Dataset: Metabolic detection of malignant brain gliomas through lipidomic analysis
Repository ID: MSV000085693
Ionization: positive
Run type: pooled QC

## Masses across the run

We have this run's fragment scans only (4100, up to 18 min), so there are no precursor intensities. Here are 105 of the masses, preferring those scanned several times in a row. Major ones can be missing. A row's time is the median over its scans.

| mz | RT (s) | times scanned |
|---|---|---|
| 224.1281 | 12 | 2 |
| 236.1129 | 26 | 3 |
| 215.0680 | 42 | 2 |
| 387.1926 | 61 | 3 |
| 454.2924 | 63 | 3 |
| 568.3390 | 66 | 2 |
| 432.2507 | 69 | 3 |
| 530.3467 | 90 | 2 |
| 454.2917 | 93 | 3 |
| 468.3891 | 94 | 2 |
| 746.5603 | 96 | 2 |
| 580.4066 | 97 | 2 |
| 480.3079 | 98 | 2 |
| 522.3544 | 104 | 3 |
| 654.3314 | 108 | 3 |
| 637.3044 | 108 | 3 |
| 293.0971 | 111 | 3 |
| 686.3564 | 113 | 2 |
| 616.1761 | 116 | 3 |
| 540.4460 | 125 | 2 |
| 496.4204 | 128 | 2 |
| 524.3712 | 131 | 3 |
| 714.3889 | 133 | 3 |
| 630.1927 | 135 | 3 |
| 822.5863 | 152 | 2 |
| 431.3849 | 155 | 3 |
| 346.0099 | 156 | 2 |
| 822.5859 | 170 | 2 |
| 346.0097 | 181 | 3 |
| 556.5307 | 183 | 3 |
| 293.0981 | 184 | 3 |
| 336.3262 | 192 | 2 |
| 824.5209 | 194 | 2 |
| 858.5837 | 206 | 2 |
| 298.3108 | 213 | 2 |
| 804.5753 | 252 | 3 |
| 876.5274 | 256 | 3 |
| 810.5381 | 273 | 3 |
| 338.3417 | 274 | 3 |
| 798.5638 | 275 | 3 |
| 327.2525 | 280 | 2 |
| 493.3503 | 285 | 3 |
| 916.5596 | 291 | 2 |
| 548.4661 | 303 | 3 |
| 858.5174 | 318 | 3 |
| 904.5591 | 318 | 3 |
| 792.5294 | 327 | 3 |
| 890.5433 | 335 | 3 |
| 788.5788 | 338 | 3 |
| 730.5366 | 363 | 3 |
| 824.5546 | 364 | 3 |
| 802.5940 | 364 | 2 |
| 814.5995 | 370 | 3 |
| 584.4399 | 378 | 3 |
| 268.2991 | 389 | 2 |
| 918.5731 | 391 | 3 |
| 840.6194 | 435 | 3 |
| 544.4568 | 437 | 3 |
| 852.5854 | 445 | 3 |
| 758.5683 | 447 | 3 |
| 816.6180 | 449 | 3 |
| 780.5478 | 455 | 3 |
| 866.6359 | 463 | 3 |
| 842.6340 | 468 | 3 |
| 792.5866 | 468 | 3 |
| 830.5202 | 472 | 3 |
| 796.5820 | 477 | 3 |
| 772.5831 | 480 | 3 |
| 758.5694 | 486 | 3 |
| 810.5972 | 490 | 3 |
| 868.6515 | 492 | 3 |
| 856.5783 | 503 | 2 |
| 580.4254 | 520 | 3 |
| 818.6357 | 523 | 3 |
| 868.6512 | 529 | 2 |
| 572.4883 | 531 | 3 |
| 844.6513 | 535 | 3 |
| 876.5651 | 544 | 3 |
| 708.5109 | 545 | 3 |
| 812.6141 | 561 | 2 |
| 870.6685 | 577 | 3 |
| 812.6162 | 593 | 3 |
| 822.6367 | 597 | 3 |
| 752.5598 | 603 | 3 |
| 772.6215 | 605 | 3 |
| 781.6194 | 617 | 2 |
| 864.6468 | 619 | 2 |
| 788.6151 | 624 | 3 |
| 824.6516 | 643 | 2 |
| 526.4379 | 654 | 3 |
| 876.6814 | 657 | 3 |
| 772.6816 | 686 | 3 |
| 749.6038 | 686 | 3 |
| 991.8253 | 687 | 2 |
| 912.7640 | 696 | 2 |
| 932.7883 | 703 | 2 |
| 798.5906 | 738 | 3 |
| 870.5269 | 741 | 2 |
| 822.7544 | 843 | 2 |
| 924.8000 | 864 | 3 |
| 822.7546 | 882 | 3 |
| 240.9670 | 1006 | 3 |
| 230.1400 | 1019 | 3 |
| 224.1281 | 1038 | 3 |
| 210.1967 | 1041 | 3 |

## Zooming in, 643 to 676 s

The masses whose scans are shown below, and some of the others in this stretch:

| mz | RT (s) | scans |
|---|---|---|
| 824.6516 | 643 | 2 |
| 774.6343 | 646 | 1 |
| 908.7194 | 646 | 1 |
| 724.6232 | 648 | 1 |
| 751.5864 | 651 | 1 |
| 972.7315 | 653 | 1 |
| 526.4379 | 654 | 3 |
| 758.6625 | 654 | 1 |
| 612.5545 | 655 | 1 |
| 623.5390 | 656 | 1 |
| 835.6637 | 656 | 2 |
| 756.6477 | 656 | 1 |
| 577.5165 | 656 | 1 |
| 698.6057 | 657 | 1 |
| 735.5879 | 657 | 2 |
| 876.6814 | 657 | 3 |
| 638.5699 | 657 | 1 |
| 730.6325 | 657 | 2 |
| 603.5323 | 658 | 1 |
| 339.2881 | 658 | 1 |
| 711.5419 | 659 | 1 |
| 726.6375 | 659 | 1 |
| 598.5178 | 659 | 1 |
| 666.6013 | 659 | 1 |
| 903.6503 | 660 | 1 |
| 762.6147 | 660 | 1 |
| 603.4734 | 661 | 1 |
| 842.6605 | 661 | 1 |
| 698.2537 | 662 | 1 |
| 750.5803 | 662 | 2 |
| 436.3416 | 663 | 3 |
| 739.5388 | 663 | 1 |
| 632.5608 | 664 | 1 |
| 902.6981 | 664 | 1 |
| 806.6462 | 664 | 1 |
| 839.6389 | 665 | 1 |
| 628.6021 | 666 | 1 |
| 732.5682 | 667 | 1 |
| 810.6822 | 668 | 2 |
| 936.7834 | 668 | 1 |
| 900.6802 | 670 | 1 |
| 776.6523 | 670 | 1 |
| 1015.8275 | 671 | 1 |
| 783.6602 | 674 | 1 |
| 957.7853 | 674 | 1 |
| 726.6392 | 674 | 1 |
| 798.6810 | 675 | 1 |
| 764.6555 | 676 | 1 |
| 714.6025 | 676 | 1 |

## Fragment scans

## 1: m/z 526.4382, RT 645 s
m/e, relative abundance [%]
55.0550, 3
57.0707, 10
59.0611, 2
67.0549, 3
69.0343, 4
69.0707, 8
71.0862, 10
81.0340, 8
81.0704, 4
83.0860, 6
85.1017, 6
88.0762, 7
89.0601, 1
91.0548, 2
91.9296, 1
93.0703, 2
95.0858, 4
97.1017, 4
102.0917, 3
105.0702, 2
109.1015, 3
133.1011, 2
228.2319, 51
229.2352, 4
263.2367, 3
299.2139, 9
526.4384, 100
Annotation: Fragments with one fitting formula: 109.1015 C8H13+, 97.1017 C7H13+, 95.0858 C7H11+, 88.0762 C4H10NO+, 85.1017 C6H13+, 83.0860 C6H11+, 81.0704 C6H9+, 71.0862 C5H11+, 69.0707 C5H9+, 67.0549 C5H7+, 57.0707 C4H9+, 55.0550 C4H7+. Candidate ion formulas, none certain: C31H61NO3P+ 0.11. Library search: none.

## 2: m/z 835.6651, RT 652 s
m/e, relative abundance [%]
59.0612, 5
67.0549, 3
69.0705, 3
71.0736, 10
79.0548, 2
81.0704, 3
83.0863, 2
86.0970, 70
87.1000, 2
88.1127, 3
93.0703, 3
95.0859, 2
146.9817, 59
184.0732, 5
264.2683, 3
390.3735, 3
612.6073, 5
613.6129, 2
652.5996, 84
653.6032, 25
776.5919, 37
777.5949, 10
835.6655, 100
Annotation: Likely the lipid SM 42:2;O2 (C47H93N2O6P, [M+Na]+).
Peak assignments: 835.6655: precursor; 776.5919: C44H84NNaO6P+ (C3H9N lost); 86.0970: C5H12N+; 59.0612: C2H7N2+

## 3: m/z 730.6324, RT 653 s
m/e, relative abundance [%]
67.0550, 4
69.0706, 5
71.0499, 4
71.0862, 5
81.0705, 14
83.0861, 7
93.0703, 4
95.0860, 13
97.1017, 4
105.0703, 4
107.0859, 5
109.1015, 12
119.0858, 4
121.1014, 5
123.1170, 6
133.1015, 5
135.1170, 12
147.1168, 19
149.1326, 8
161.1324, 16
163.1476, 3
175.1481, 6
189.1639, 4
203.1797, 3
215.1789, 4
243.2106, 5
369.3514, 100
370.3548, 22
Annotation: Ion C46H84NO5+, likely [M+NH4]+ of C46H80O5; structure open. A better scan would help confirm this.
Peak assignments: 369.3514: C27H45+; 243.2106: C18H27+; 189.1639: C14H21+; 175.1481: C13H19+; 161.1324: C12H17+; 149.1326: C11H17+; 147.1168: C11H15+; 135.1170: C10H15+; 133.1015: C10H13+; 123.1170: C9H15+; 121.1014: C9H13+; 119.0858: C9H11+; 109.1015: C8H13+; 107.0859: C8H11+; 105.0703: C8H9+; 97.1017: C7H13+; 95.0860: C7H11+; 83.0861: C6H11+; 81.0705: C6H9+; 71.0862: C5H11+; 71.0499: C4H7O+; 69.0706: C5H9+; 67.0550: C5H7+

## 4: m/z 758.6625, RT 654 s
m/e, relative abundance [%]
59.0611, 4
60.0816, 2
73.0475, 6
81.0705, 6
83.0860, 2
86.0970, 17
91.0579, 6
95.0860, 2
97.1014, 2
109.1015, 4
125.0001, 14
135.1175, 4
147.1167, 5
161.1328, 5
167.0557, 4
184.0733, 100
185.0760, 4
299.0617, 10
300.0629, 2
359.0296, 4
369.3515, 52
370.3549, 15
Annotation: Fragments with one fitting formula: 86.0970 C5H12N+, 81.0705 C6H9+. No confident formula. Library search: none.

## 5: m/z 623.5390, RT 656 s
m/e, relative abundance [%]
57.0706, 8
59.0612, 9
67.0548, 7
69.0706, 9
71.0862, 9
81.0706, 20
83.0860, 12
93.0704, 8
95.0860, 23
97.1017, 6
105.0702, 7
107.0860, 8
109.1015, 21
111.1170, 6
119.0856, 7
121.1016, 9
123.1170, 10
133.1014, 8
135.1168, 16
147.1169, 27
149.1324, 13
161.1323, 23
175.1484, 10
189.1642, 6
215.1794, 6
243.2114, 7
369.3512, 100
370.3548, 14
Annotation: Tentatively the lipid CE 15:2;O (C42H70O3, [M+H]+).
Peak assignments: 369.3512: C27H45+; 243.2114: C18H27+; 215.1794: C16H23+; 189.1642: C14H21+; 175.1484: C13H19+; 161.1323: C12H17+; 149.1324: C11H17+; 147.1169: C11H15+; 135.1168: C10H15+; 133.1014: C10H13+; 123.1170: C9H15+; 121.1016: C9H13+; 119.0856: C9H11+; 111.1170: C8H15+; 109.1015: C8H13+; 107.0860: C8H11+; 105.0702: C8H9+; 97.1017: C7H13+; 95.0860: C7H11+; 93.0704: C7H9+; 83.0860: C6H11+; 81.0706: C6H9+; 71.0862: C5H11+; 69.0706: C5H9+; 67.0548: C5H7+; 57.0706: C4H9+

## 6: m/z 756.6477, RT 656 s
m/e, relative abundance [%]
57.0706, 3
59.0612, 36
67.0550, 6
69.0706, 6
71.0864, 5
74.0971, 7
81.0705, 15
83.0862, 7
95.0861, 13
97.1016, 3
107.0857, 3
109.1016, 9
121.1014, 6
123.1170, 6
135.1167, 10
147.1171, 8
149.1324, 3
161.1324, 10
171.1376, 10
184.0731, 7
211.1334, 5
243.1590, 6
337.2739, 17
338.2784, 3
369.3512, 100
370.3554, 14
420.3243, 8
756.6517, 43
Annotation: Fragments with one fitting formula: 147.1171 C11H15+, 123.1170 C9H15+, 121.1014 C9H13+, 109.1016 C8H13+, 95.0861 C7H11+, 83.0862 C6H11+, 81.0705 C6H9+, 74.0971 C4H12N+, 71.0864 C5H11+, 69.0706 C5H9+, 67.0550 C5H7+, 59.0612 C2H7N2+. No confident formula. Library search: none.

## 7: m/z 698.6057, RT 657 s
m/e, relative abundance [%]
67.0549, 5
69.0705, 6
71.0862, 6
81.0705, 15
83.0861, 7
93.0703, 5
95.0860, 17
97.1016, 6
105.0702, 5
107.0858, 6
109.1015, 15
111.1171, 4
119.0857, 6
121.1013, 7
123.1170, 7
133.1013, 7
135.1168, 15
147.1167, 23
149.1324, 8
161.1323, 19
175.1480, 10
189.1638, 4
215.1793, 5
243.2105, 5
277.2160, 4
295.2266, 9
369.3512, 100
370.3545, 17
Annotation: Ion C45H80NO4+, likely [M+NH4]+ of C45H76O4; structure open.
Peak assignments: 369.3512: C27H45+; 295.2266: C18H31O3+; 277.2160: C18H29O2+; 243.2105: C18H27+; 215.1793: C16H23+; 189.1638: C14H21+; 175.1480: C13H19+; 161.1323: C12H17+; 149.1324: C11H17+; 147.1167: C11H15+; 135.1168: C10H15+; 133.1013: C10H13+; 123.1170: C9H15+; 121.1013: C9H13+; 119.0857: C9H11+; 109.1015: C8H13+; 107.0858: C8H11+; 105.0702: C8H9+; 97.1016: C7H13+; 95.0860: C7H11+; 93.0703: C7H9+; 83.0861: C6H11+; 81.0705: C6H9+; 71.0862: C5H11+; 69.0705: C5H9+; 67.0549: C5H7+

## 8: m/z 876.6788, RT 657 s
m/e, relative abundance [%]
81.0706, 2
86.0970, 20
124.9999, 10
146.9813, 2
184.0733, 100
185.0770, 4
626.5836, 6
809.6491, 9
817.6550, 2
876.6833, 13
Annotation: Lipid PC O-44:6 (C52H94NO7P, [M+H]+); chains and positions are not fixed.
Peak assignments: 876.6833: precursor; 809.6491: C48H90O7P+ (C4H5N lost); 184.0733: C5H15NO4P+; 124.9999: C2H6O4P+; 86.0970: C5H12N+

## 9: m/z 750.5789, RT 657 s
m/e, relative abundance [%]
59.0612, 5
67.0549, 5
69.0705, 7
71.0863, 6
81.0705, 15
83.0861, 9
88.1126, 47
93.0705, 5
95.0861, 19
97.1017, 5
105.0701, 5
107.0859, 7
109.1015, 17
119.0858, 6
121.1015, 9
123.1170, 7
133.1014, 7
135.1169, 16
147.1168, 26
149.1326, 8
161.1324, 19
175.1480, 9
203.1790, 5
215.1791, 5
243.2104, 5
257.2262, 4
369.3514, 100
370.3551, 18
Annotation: Fragments with one fitting formula: 149.1326 C11H17+, 147.1168 C11H15+, 135.1169 C10H15+, 133.1014 C10H13+, 123.1170 C9H15+, 121.1015 C9H13+, 119.0858 C9H11+, 109.1015 C8H13+, 107.0859 C8H11+, 105.0701 C8H9+, 97.1017 C7H13+, 95.0861 C7H11+, 93.0705 C7H9+, 88.1126 C5H14N+, 83.0861 C6H11+, 81.0705 C6H9+, 71.0863 C5H11+, 69.0705 C5H9+, 67.0549 C5H7+. Candidate ion formulas, none certain: C51H76NO3+ 0.13. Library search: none.

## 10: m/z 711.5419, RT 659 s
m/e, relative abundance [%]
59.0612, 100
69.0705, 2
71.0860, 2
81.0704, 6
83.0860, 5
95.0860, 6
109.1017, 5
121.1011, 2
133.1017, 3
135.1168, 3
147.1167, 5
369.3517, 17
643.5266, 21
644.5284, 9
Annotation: Fragments with one fitting formula: 109.1017 C8H13+, 95.0860 C7H11+, 81.0704 C6H9+, 59.0612 C2H7N2+. No confident formula. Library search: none.

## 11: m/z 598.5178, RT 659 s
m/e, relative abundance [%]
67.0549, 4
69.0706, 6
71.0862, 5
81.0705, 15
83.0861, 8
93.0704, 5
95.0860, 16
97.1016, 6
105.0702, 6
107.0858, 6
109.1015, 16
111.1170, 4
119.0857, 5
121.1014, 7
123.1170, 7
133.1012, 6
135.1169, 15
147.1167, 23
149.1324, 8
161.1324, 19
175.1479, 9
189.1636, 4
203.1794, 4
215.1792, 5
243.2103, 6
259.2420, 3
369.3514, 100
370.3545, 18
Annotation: Tentatively the lipid CE 12:2;O (C39H64O3, [M+NH4]+).
Peak assignments: 369.3514: C27H45+; 243.2103: C18H27+; 215.1792: C16H23+; 203.1794: C15H23+; 175.1479: C13H19+; 161.1324: C12H17+; 149.1324: C11H17+; 147.1167: C11H15+; 135.1169: C10H15+; 133.1012: C10H13+; 123.1170: C9H15+; 121.1014: C9H13+; 119.0857: C9H11+; 109.1015: C8H13+; 107.0858: C8H11+; 105.0702: C8H9+; 97.1016: C7H13+; 95.0860: C7H11+; 93.0704: C7H9+; 83.0861: C6H11+; 81.0705: C6H9+; 71.0862: C5H11+; 69.0706: C5H9+

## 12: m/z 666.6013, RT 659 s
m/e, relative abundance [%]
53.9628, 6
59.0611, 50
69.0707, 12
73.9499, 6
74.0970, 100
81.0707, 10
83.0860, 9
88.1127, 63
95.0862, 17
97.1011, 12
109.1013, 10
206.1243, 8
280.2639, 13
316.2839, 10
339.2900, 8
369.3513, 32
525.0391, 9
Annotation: Best ion formula, uncertain: C41H80NO5+. Likely class: Glycerolipids.
Peak assignments: 339.2900: C21H39O3+; 316.2839: C18H38NO3+; 280.2639: C18H34NO+; 109.1013: C8H13+; 97.1011: C7H13+; 95.0862: C7H11+; 83.0860: C6H11+; 81.0707: C6H9+; 69.0707: C5H9+

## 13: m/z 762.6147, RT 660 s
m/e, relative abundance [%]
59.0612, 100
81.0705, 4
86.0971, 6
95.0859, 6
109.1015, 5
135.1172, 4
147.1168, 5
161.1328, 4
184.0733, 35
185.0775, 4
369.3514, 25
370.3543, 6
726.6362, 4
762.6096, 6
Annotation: Fragments with one fitting formula: 95.0859 C7H11+, 86.0971 C5H12N+, 59.0612 C2H7N2+. No confident formula. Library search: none.

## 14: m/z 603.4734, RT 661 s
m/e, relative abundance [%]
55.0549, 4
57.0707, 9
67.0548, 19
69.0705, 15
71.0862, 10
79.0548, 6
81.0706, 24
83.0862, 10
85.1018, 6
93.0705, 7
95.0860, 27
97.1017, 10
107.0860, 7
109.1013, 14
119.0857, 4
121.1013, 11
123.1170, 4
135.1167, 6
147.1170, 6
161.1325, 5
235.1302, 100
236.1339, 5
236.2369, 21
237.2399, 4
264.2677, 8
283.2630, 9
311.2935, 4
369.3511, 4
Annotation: Appears at about the same time as scan 11, and the two masses fit one molecule, C39H64O3, as [M+NH4]+ there and [M+Na]+ here. Tentatively the lipid CE 12:2;O (C39H64O3, [M+Na]+).
Peak assignments: 311.2935: C20H39O2+; 283.2630: C18H35O2+; 235.1302: C12H20NaO3+; 161.1325: C12H17+; 147.1170: C11H15+; 135.1167: C10H15+; 121.1013: C9H13+; 109.1013: C8H13+; 107.0860: C8H11+; 97.1017: C7H13+; 95.0860: C7H11+; 93.0705: C7H9+; 85.1018: C6H13+; 83.0862: C6H11+; 81.0706: C6H9+; 79.0548: C6H7+; 71.0862: C5H11+; 69.0705: C5H9+; 67.0548: C5H7+; 57.0707: C4H9+

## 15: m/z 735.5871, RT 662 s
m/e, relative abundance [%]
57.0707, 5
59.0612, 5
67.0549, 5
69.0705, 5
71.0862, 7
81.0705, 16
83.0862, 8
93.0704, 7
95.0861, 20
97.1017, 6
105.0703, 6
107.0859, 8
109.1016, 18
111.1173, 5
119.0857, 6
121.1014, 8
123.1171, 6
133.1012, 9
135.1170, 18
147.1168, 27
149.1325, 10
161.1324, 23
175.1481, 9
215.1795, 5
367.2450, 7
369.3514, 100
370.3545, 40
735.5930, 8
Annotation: Elutes with scan 3, and together they fit one molecule, C46H80O5, as [M+NH4]+ there and [M+Na]+ here. So this ion is probably C46H80NaO5+.
Peak assignments: 735.5930: precursor; 215.1795: C16H23+; 175.1481: C13H19+; 161.1324: C12H17+; 149.1325: C11H17+; 147.1168: C11H15+; 135.1170: C10H15+; 133.1012: C10H13+; 123.1171: C9H15+; 121.1014: C9H13+; 119.0857: C9H11+; 111.1173: C8H15+; 109.1016: C8H13+; 107.0859: C8H11+; 105.0703: C8H9+; 97.1017: C7H13+; 95.0861: C7H11+; 93.0704: C7H9+; 83.0862: C6H11+; 81.0705: C6H9+; 71.0862: C5H11+; 69.0705: C5H9+; 67.0549: C5H7+; 57.0707: C4H9+

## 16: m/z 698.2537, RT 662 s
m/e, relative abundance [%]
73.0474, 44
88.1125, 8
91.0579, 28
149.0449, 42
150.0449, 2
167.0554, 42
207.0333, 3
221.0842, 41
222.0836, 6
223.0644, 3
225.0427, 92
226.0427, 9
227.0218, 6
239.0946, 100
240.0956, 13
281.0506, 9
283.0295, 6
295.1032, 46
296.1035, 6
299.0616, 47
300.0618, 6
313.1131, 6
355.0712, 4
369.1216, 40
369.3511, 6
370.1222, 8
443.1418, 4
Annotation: Reads as siloxane background ion.

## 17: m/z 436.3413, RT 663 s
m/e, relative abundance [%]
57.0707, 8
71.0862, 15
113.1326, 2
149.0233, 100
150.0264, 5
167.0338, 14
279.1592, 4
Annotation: Ion C26H46NO4+, likely [M+NH4]+ of C26H42O4; structure open. Likely class: Benzene and substituted derivatives.
Ranked candidates for C26H42O4 [M+NH4]+: Dinonyl phthalate, CCCCCCCCCOC(=O)c1ccccc1C(=O)OCCCCCCCCC, p=11%; Octyl decyl phthalate, CCCCCCCCCCOC(=O)c1ccccc1C(=O)OCCCCCCCC, p=5%; 1-O-heptyl 2-O-undecyl benzene-1,2-dicarboxylate, CCCCCCCCCCCOC(=O)c1ccccc1C(=O)OCCCCCCC, p=4%; bis(2-ethylheptyl) benzene-1,2-dicarboxylate, CCCCCC(CC)COC(=O)c1ccccc1C(=O)OCC(CC)CCCCC, p=3%; not listed, p=77%
Peak assignments: 279.1592: C16H23O4+; 167.0338: C8H7O4+; 149.0233: C8H5O3+; 71.0862: C5H11+; 57.0707: C4H9+

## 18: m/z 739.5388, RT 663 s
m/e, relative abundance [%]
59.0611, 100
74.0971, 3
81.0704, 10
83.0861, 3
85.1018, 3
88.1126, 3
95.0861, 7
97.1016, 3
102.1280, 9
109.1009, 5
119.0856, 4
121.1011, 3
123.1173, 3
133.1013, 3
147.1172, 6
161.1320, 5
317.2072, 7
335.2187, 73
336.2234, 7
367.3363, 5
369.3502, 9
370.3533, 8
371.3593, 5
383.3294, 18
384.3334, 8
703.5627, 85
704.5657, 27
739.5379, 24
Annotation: Neutral losses: HCl to 703.5627. Fragments with one fitting formula: 147.1172 C11H15+, 102.1280 C6H16N+, 95.0861 C7H11+, 81.0704 C6H9+, 59.0611 C2H7N2+. No confident formula. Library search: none.

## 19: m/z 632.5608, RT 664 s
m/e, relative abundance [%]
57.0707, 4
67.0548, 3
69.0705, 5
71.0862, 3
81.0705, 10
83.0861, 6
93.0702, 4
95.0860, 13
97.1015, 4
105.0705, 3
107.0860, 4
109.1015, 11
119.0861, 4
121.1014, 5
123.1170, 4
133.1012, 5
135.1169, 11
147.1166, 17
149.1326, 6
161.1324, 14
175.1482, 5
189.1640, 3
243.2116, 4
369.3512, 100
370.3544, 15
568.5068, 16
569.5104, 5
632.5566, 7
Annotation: Best ion formula, uncertain: C40H74NO4+.
Peak assignments: 632.5566: precursor; 568.5068: C38H66NO2+; 369.3512: C27H45+; 175.1482: C13H19+; 161.1324: C12H17+; 149.1326: C11H17+; 147.1166: C11H15+; 135.1169: C10H15+; 133.1012: C10H13+; 123.1170: C9H15+; 121.1014: C9H13+; 109.1015: C8H13+; 97.1015: C7H13+; 95.0860: C7H11+; 83.0861: C6H11+; 81.0705: C6H9+; 69.0705: C5H9+

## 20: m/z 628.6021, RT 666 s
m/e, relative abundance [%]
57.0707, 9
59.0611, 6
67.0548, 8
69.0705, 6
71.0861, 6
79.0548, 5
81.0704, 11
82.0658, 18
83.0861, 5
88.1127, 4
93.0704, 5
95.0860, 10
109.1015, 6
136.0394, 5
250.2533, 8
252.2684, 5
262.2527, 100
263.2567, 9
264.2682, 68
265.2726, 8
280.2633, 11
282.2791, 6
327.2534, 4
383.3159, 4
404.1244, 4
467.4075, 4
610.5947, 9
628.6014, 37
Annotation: Lipid: Cer 42:3;O2 (C42H79NO3, [M+H-H2O]+). Only the total of carbons and double bonds is known.
Peak assignments: 628.6014: precursor; 610.5947: C42H76NO+ (H2O lost); 282.2791: C18H36NO+; 280.2633: C18H34NO+; 264.2682: C18H34N+; 262.2527: C18H32N+; 252.2684: C17H34N+; 250.2533: C17H32N+; 136.0394: C7H6NO2+; 109.1015: C8H13+; 95.0860: C7H11+; 93.0704: C7H9+; 83.0861: C6H11+; 82.0658: C5H8N+; 81.0704: C6H9+; 79.0548: C6H7+; 71.0861: C5H11+; 69.0705: C5H9+; 67.0548: C5H7+; 57.0707: C4H9+

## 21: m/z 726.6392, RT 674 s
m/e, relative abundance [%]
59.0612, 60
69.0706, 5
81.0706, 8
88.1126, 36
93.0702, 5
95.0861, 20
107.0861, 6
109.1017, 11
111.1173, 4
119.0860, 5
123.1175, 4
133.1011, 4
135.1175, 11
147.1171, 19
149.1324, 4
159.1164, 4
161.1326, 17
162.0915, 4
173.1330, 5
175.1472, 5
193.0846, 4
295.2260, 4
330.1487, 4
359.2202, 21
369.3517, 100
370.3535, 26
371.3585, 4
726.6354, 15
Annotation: Ion formula C47H84NO4+; adduct and structure open. Likely class: Steroids and steroid derivatives.
Peak assignments: 726.6354: precursor; 369.3517: C27H45+; 359.2202: C22H31O4+; 173.1330: C13H17+; 161.1326: C12H17+; 149.1324: C11H17+; 147.1171: C11H15+; 135.1175: C10H15+; 123.1175: C9H15+; 119.0860: C9H11+; 111.1173: C8H15+; 109.1017: C8H13+; 107.0861: C8H11+; 95.0861: C7H11+; 93.0702: C7H9+; 81.0706: C6H9+; 69.0706: C5H9+

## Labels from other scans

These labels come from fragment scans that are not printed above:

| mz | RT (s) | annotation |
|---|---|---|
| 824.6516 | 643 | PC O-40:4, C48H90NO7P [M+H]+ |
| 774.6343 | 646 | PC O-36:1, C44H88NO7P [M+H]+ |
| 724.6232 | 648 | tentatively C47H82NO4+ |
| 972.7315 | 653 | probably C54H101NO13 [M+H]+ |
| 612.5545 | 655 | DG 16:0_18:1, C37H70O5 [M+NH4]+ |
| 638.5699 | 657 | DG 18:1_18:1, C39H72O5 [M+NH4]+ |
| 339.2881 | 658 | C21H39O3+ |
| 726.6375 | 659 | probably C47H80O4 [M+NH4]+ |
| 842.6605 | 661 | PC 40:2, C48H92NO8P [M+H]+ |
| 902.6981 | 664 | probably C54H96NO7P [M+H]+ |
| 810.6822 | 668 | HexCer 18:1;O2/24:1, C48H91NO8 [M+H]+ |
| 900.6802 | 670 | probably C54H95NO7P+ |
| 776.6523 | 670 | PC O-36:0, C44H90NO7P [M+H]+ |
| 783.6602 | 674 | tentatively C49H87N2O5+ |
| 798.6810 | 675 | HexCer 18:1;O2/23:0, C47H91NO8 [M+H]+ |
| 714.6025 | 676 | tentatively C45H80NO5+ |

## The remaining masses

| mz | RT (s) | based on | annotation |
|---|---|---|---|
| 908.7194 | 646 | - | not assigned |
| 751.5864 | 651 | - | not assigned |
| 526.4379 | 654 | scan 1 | not assigned |
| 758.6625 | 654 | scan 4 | not assigned |
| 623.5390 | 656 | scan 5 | tentatively CE 15:2;O, C42H70O3 [M+H]+ |
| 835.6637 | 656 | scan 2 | likely SM 42:2;O2, C47H93N2O6P [M+Na]+ |
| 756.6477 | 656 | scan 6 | not assigned |
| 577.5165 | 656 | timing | probably [M+H-H2O]+ of the molecule that gives 612.5545 (DG 16:0_18:1) |
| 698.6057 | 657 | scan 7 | probably C45H76O4 [M+NH4]+ |
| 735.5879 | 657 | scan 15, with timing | probably [M+Na]+ of the molecule that gives 730.6325 (C46H80O5) |
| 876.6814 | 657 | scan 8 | PC O-44:6, C52H94NO7P [M+H]+ |
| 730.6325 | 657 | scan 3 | probably C46H80O5 [M+NH4]+ |
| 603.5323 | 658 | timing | probably [M+H-H2O]+ of the molecule that gives 638.5699 (DG 18:1_18:1) |
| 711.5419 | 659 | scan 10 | not assigned |
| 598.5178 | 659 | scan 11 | tentatively CE 12:2;O, C39H64O3 [M+NH4]+ |
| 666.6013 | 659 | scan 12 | tentatively C41H80NO5+ |
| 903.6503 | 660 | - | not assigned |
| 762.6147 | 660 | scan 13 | not assigned |
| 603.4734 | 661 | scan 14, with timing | probably [M+Na]+ of the molecule that gives 598.5178 (tentatively CE 12:2;O) |
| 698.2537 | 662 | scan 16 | probably a siloxane background ion |
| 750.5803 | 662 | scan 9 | not assigned |
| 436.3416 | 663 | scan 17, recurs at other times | probably C26H42O4 [M+NH4]+ (perhaps background, or a peak's tail) |
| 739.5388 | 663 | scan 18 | not assigned |
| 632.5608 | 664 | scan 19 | tentatively C40H74NO4+ |
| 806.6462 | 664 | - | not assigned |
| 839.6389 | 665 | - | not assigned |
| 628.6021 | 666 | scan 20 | Cer 42:3;O2, C42H79NO3 [M+H-H2O]+ |
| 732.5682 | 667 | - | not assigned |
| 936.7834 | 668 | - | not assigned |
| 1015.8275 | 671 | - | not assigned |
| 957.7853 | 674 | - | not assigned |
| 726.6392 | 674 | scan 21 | C47H84NO4+ |
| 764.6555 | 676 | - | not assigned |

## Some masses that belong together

- At 655 s, 2 masses probably come from one molecule, DG 16:0_18:1 (C37H70O5): 612.5545 [M+NH4]+ and 577.5165 [M+H-H2O]+.
- At 657 s, 2 masses probably come from one molecule, DG 18:1_18:1 (C39H72O5): 638.5699 [M+NH4]+ and 603.5323 [M+H-H2O]+.
- At 657 s, 2 masses probably come from one molecule, C46H80O5: 730.6325 [M+NH4]+ and 735.5879 [M+Na]+.
- At 659 s, 2 masses probably come from one molecule, tentatively CE 12:2;O (C39H64O3): 598.5178 [M+NH4]+ and 603.4734 [M+Na]+.